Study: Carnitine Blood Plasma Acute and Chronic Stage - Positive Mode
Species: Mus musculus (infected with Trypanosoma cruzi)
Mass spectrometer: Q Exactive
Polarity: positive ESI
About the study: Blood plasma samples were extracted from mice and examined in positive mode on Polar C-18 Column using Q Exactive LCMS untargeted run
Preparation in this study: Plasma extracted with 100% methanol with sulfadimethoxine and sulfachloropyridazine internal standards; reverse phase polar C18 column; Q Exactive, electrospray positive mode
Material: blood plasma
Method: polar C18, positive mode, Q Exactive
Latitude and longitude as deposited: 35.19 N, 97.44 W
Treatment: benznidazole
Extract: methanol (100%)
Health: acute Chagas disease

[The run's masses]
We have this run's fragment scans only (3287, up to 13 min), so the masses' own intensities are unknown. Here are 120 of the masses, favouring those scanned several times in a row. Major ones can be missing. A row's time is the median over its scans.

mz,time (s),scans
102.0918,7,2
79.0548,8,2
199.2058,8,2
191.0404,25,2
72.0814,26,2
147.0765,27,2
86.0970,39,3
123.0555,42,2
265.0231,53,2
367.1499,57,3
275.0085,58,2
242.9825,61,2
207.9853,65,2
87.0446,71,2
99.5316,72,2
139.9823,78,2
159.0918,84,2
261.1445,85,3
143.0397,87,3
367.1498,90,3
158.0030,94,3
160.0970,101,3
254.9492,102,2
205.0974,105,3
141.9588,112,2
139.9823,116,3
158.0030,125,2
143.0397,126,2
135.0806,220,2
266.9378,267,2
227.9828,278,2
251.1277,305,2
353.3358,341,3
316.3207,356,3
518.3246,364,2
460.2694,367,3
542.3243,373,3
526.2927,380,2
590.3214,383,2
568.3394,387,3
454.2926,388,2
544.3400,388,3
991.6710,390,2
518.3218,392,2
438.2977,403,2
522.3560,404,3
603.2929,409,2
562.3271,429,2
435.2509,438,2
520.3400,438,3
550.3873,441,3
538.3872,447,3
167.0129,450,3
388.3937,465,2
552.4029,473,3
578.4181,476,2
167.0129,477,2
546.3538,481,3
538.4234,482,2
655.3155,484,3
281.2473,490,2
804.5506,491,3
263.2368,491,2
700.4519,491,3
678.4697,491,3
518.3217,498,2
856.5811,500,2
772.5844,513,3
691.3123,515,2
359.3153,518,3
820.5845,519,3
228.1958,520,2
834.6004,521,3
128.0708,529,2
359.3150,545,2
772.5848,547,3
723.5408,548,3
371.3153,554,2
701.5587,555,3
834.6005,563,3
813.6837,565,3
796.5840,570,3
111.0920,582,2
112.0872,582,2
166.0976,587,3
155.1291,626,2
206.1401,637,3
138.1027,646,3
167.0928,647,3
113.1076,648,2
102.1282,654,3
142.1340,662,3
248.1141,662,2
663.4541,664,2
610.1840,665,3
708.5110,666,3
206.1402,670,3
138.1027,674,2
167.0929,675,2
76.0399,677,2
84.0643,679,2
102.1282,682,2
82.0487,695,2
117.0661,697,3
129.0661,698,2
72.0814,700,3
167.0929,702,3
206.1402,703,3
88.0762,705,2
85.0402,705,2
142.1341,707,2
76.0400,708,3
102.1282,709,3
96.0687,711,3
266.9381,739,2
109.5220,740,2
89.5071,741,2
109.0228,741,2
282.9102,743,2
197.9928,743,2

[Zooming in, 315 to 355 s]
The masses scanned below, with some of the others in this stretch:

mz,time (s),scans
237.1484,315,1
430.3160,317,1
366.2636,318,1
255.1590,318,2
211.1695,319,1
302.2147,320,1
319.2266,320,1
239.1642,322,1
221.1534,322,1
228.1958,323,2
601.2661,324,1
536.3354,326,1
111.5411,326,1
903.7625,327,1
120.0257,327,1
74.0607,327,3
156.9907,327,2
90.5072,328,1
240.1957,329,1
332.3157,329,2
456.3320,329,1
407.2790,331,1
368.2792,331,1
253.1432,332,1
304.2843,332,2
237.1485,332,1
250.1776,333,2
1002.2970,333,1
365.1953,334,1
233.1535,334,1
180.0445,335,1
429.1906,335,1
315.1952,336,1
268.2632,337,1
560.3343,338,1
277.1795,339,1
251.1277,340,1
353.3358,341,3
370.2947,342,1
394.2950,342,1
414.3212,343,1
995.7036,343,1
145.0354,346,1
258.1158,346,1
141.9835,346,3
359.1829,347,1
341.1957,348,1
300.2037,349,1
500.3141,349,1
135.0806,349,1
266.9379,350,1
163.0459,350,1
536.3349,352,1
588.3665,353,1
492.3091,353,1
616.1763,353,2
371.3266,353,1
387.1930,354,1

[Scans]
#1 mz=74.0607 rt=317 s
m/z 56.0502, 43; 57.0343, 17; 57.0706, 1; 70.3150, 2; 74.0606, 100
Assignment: Ion formula probably C3H8NO+.
Possible structures for C3H7NO [M+H]+ (probability):
0.15 2-aminoprop-2-en-1-ol, C=C(N)CO
0.11 N-Methylacetamide, CNC(C)=O
0.09 Propanamide, CCC(N)=O
0.08 3-aminoprop-2-en-1-ol, NC=CCO
0.07 Aminoacetone, CC(=O)CN
0.50 other
Assigned peaks:
56.0502 C3H6N+ loss of H2O
57.0343 C3H5O+ loss of NH3
74.0606 precursor

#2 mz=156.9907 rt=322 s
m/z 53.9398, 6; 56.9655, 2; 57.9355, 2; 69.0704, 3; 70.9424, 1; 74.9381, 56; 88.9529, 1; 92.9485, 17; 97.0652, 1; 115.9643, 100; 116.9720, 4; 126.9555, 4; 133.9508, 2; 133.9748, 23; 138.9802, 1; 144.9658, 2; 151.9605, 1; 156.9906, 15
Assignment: Reads as inorganic or metal-containing ion.

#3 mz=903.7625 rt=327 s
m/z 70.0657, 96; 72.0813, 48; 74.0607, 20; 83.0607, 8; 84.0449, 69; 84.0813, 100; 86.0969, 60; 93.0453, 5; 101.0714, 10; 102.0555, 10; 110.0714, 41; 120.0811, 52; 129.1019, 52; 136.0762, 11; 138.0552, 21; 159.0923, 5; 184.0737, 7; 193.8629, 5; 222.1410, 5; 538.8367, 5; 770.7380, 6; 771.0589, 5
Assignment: Small ions: 159.0923 C10H11N2+, 138.0552 C7H8NO2+, 136.0762 C8H10NO+, 120.0811 C8H10N+, 110.0714 C5H8N3+, 102.0555 C4H8NO2+, 101.0714 C4H9N2O+, 93.0453 C5H5N2+, 86.0969 C5H12N+, 84.0813 C5H10N+, 84.0449 C4H6NO+, 83.0607 C4H7N2+, 74.0607 C3H8NO+, 72.0813 C4H10N+, 70.0657 C4H8N+. Possible markers: 120.0811 (phenylalanine immonium), 110.0714 (histidine immonium), 84.0813 (lysine or pipecolate immonium). Formula: undetermined. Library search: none.

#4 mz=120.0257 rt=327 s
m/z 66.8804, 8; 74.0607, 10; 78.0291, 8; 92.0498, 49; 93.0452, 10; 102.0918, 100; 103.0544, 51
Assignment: Formula: undetermined. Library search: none.

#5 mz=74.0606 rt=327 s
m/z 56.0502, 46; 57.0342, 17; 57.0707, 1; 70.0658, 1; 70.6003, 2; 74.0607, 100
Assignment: Ion formula probably C3H8NO+.
Possible structures for C3H7NO [M+H]+ (probability):
0.15 2-aminoprop-2-en-1-ol, C=C(N)CO
0.11 N-Methylacetamide, CNC(C)=O
0.09 Propanamide, CCC(N)=O
0.08 3-aminoprop-2-en-1-ol, NC=CCO
0.07 Aminoacetone, CC(=O)CN
0.50 other
Assigned peaks:
56.0502 C3H6N+ loss of H2O
57.0342 C3H5O+ loss of NH3
74.0607 precursor

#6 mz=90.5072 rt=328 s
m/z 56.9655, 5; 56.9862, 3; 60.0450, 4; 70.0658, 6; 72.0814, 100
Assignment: Formula: undetermined. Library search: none.

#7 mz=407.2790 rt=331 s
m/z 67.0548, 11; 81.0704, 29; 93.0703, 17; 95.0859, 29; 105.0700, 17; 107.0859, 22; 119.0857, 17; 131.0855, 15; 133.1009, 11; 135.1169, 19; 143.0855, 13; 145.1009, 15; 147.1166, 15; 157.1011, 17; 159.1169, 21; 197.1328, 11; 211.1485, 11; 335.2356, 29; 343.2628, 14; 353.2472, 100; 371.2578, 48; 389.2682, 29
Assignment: Likely formula C24H38O5 ([M+H]+, ion C24H39O5+).
Possible structures for C24H38O5 [M+H]+ (probability):
0.05 CC(CCC(=O)O)C1CCC2C3C(=O)C(O)C4CC(O)CCC4(C)C3CCC12C
0.04 3alpha,12beta-Dihydroxy-11-oxo-5beta-cholan-24-oic Acid, CC(CCC(=O)O)C1CCC2C3CCC4CC(O)CCC4(C)C3C(=O)C(O)C12C
0.03 CC(CCC(=O)O)C1CCC2C3C(=O)CC4CC(O)CCC4(C)C3C(O)CC12C
0.03 CC12CCC(O)CC1C(=O)CC1C2CCC2(C)C(C(CO)CCC(=O)O)CCC12 (in silico)
0.85 other
Assigned peaks:
67.0548 C5H7+
81.0704 C6H9+
93.0703 C7H9+
95.0859 C7H11+
105.0700 C8H9+
107.0859 C8H11+
119.0857 C9H11+
131.0855 C10H11+
133.1009 C10H13+
135.1169 C10H15+
143.0855 C11H11+
145.1009 C11H13+
147.1166 C11H15+
157.1011 C12H13+
159.1169 C12H15+
197.1328 C15H17+
211.1485 C16H19+
343.2628 C23H35O2+ loss of CH2O2 + H2O
353.2472 C24H33O2+ loss of 3 H2O
371.2578 C24H35O3+ loss of 2 H2O
389.2682 C24H37O4+ loss of H2O

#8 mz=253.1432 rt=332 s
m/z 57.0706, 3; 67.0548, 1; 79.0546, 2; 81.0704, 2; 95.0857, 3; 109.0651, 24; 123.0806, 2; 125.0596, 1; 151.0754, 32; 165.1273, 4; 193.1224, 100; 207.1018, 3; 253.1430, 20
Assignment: Likely formula C14H20O4 ([M+H]+, ion C14H21O4+).
Assigned peaks:
109.0651 C7H9O+ loss of C7H12O3
151.0754 C9H11O2+ loss of C5H10O2
193.1224 C12H17O2+ loss of C2H4O2
253.1430 precursor

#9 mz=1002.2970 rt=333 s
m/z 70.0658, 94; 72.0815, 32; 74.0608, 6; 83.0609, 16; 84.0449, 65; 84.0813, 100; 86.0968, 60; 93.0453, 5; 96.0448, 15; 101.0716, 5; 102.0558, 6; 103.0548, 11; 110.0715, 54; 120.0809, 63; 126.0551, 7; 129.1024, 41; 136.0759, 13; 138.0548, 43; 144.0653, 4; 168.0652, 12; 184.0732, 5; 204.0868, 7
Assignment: Small ions: 120.0809 C8H10N+, 110.0715 C5H8N3+, 103.0548 C8H7+, 102.0558 C4H8NO2+, 101.0716 C4H9N2O+, 96.0448 C5H6NO+, 86.0968 C5H12N+, 84.0813 C5H10N+, 84.0449 C4H6NO+, 83.0609 C4H7N2+, 74.0608 C3H8NO+, 72.0815 C4H10N+, 70.0658 C4H8N+. Possible markers: 120.0809 (phenylalanine immonium), 110.0715 (histidine immonium), 84.0813 (lysine or pipecolate immonium). Formula: undetermined. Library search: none.

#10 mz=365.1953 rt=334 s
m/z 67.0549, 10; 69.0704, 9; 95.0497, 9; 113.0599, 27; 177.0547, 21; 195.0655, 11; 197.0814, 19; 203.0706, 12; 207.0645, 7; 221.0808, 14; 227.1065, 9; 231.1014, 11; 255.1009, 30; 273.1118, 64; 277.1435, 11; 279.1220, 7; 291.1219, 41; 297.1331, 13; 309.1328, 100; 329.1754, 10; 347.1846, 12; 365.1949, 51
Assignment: Mass differences fit H2O to 347.1846, 2 H2O to 329.1754, C4H8 to 309.1328, C5H8 to 297.1331. Small ions: 113.0599 C6H9O2+, 95.0497 C6H7O+, 69.0704 C5H9+, 67.0549 C5H7+. Formula: undetermined. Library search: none.

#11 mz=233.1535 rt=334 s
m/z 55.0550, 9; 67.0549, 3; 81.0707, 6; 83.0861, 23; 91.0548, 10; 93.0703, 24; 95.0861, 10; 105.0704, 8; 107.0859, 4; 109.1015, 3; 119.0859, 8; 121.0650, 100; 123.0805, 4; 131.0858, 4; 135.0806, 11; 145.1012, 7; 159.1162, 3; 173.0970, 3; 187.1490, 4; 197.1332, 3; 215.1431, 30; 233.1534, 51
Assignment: Ion formula C15H21O2+; adduct and structure open.
Assigned peaks:
55.0550 C4H7+ loss of C11H14O2
81.0707 C6H9+ loss of C9H12O2
83.0861 C6H11+ loss of C9H10O2
91.0548 C7H7+ loss of C8H14O2
93.0703 C7H9+ loss of C8H12O2
95.0861 C7H11+ loss of C8H10O2
105.0704 C8H9+ loss of C7H12O2
119.0859 C9H11+ loss of C6H10O2
121.0650 C8H9O+ loss of C7H12O
135.0806 C9H11O+ loss of C6H10O
145.1012 C11H13+ loss of C4H8O2
215.1431 C15H19O+ loss of H2O
233.1534 precursor

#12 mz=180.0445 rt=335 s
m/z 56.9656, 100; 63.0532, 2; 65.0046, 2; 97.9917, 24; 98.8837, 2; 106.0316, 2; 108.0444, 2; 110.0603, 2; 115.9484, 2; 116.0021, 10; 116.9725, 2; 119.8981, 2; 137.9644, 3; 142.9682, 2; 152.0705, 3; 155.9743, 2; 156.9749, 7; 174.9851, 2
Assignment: Likely calcium adduct ion: CaC6H10N3O+.

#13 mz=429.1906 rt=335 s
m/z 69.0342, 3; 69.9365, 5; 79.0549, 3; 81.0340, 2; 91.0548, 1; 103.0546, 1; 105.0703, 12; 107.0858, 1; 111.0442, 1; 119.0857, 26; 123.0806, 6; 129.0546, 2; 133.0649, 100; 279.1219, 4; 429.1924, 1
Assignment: Ion formula probably C24H29O7+.
Assigned peaks:
105.0703 C8H9+
119.0857 C9H11+
123.0806 C8H11O+
133.0649 C9H9O+
429.1924 precursor

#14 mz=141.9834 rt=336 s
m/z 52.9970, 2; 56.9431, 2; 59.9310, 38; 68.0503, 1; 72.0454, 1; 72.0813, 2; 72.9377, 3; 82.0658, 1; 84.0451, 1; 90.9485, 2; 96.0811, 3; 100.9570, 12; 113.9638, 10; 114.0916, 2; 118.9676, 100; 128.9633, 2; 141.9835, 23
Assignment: Reads as inorganic or metal-containing ion. A better scan would help confirm this.

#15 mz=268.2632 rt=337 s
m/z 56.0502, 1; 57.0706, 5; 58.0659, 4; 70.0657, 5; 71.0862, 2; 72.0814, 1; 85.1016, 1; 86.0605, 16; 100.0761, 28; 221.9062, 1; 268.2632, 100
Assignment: Ion formula C17H34NO+; adduct and structure open.
Assigned peaks:
56.0502 C3H6N+
57.0706 C4H9+
58.0659 C3H8N+
70.0657 C4H8N+ loss of C13H26O
71.0862 C5H11+ loss of C12H23NO
72.0814 C4H10N+ loss of C13H24O
86.0605 C4H8NO+ loss of C13H26
100.0761 C5H10NO+ loss of C12H24
268.2632 precursor

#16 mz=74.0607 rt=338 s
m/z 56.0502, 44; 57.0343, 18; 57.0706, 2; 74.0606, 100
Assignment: Ion formula probably C3H8NO+.
Possible structures for C3H7NO [M+H]+ (probability):
0.15 2-aminoprop-2-en-1-ol, C=C(N)CO
0.11 N-Methylacetamide, CNC(C)=O
0.09 Propanamide, CCC(N)=O
0.08 3-aminoprop-2-en-1-ol, NC=CCO
0.07 Aminoacetone, CC(=O)CN
0.50 other
Assigned peaks:
56.0502 C3H6N+ loss of H2O
57.0343 C3H5O+ loss of NH3
74.0606 precursor

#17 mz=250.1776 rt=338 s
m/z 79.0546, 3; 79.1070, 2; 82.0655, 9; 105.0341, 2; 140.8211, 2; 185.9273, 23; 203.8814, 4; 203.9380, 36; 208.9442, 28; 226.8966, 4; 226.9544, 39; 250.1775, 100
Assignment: Reads as inorganic or metal-containing ion.

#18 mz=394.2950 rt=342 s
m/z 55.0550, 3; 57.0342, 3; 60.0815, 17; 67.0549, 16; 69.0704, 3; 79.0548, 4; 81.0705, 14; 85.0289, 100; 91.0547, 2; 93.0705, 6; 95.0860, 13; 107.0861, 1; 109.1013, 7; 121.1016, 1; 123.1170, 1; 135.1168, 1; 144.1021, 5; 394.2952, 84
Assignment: [M+H]+ of CAR 16:3, C23H39NO4 (rule-based lipid annotation).
Assigned peaks:
60.0815 C3H10N+
67.0549 C5H7+
81.0705 C6H9+
85.0289 C4H5O2+
93.0705 C7H9+
95.0860 C7H11+
109.1013 C8H13+
144.1021 C7H14NO2+
394.2952 precursor

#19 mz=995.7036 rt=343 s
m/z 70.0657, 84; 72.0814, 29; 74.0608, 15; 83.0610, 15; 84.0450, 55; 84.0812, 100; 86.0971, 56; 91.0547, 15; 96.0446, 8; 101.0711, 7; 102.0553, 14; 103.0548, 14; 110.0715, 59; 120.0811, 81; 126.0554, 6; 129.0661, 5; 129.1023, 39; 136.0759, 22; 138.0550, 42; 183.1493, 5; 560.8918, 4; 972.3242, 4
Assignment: Small ions: 136.0759 C8H10NO+, 129.0661 C5H9N2O2+, 126.0554 C6H8NO2+, 120.0811 C8H10N+, 110.0715 C5H8N3+, 103.0548 C8H7+, 102.0553 C4H8NO2+, 101.0711 C4H9N2O+, 96.0446 C5H6NO+, 91.0547 C7H7+, 86.0971 C5H12N+, 84.0812 C5H10N+, 84.0450 C4H6NO+, 83.0610 C4H7N2+, 74.0608 C3H8NO+, 72.0814 C4H10N+, 70.0657 C4H8N+. Possible markers: 136.0759 (tyrosine immonium), 120.0811 (phenylalanine immonium), 110.0715 (histidine immonium). Formula: undetermined. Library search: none.

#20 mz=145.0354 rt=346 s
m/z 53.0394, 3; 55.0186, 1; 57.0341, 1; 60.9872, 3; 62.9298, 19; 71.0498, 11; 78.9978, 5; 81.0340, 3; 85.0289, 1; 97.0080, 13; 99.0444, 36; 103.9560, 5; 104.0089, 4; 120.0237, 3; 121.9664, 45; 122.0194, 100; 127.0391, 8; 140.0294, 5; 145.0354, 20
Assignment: Small ions: 99.0444 C5H7O2+. Formula: undetermined. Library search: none.

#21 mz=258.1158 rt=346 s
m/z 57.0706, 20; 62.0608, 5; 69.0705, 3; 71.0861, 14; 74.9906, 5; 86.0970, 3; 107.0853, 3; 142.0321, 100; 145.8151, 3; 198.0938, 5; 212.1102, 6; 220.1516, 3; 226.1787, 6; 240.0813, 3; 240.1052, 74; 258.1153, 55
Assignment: Ion formula probably C12H20NO3S+.
Assigned peaks:
57.0706 C4H9+
62.0608 C2H8NO+ loss of C10H12O2S
71.0861 C5H11+ loss of C7H9NO3S
74.9906 C2H3OS+ loss of C10H17NO2
142.0321 C6H8NOS+ loss of C6H12O2
212.1102 C11H18NOS+ loss of CH2O2
240.1052 C12H18NO2S+ loss of H2O
258.1153 precursor

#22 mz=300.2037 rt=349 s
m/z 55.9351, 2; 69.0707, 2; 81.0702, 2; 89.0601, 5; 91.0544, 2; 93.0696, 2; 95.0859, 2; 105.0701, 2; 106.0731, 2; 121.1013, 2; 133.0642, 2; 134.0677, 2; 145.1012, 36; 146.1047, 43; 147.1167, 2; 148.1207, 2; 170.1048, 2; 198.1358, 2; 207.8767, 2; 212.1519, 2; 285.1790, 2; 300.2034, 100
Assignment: Ion formula probably C13H26N5O3+. The call may need more than this one scan.
Assigned peaks:
69.0707 C5H9+
81.0702 C6H9+
93.0696 C7H9+
95.0859 C7H11+
105.0701 C8H9+ loss of C5H17N5O3
121.1013 C9H13+ loss of C4H13N5O3
170.1048 C6H12N5O+ loss of C7H14O2
198.1358 C8H16N5O+ loss of C5H10O2
300.2034 precursor

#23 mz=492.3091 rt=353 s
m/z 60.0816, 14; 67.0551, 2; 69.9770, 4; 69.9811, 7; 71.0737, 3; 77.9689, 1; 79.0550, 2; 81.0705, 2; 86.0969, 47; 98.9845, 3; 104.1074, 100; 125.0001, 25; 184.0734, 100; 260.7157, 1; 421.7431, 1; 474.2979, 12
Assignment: lysophosphatidylcholine; LPC 16:2; C24H46NO7P; [M+H]+.
Assigned peaks:
60.0816 C3H10N+
86.0969 C5H12N+
104.1074 C5H14NO+
125.0001 C2H6O4P+
184.0734 C5H15NO4P+
474.2979 C24H45NO6P+ loss of H2O

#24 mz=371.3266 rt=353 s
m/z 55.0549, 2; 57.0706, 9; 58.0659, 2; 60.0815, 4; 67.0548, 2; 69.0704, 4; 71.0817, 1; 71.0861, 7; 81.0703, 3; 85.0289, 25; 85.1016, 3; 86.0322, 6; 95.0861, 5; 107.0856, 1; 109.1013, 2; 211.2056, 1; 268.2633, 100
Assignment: C21H43N2O3, [M]+: Myristamidopropyl betaine or an isomer (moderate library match). C(CNC(=O)CCCCCCCCCCCCC)C[N+](C)(C)CC(=O)O Chain isomers are possible.
Assigned peaks:
55.0549 C4H7+
57.0706 C4H9+
67.0548 C5H7+
69.0704 C5H9+
71.0861 C5H11+
81.0703 C6H9+
85.1016 C6H13+
95.0861 C7H11+
109.1013 C8H13+
268.2633 C17H34NO+ loss of C4H9NO2

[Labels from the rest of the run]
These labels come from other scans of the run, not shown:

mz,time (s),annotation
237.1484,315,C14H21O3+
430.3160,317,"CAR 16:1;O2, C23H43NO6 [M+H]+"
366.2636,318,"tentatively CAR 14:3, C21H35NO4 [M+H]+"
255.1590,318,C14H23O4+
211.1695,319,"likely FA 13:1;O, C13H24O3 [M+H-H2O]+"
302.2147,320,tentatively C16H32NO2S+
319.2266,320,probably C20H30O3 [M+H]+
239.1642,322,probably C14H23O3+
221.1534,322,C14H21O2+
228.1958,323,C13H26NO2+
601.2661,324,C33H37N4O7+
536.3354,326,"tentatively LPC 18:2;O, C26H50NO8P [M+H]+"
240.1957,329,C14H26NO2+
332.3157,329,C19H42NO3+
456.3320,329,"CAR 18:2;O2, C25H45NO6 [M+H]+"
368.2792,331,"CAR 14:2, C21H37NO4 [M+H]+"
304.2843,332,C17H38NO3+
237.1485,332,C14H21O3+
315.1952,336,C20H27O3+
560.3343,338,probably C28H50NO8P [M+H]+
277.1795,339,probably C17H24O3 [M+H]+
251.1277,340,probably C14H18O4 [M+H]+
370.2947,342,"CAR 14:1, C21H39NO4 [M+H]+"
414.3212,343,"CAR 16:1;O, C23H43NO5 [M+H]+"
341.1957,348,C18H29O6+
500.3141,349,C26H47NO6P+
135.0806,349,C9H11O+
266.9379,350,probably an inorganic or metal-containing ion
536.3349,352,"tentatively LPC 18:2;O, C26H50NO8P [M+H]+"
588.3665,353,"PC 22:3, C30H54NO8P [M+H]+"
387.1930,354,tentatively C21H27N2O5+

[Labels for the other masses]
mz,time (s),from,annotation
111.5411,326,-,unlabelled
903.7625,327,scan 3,unlabelled
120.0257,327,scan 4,unlabelled
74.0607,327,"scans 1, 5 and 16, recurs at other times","tentatively C3H8NO+ (perhaps background, or a peak's tail)"
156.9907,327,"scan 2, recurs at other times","probably an inorganic or metal-containing ion (perhaps background, or a peak's tail)"
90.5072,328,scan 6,unlabelled
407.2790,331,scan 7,probably C24H38O5 [M+H]+
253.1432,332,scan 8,probably C14H20O4 [M+H]+
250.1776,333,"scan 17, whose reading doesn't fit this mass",unlabelled
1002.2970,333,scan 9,unlabelled
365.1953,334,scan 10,unlabelled
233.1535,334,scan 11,C15H21O2+
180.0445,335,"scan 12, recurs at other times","probably a calcium adduct ion (perhaps background, or a peak's tail)"
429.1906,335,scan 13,tentatively C24H29O7+
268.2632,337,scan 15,C17H34NO+
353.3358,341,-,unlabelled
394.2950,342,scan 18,"CAR 16:3, C23H39NO4 [M+H]+"
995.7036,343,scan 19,unlabelled
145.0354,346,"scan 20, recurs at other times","unlabelled (perhaps background, or a peak's tail)"
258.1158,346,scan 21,tentatively C12H20NO3S+
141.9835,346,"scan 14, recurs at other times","probably an inorganic or metal-containing ion (perhaps background, or a peak's tail)"
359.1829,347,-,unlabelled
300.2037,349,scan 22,tentatively C13H26N5O3+
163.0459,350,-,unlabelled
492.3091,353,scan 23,"LPC 16:2, C24H46NO7P [M+H]+"
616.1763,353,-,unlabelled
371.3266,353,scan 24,"tentatively Myristamidopropyl betaine or an isomer, C21H43N2O3 [M]+, usually a lab contaminant"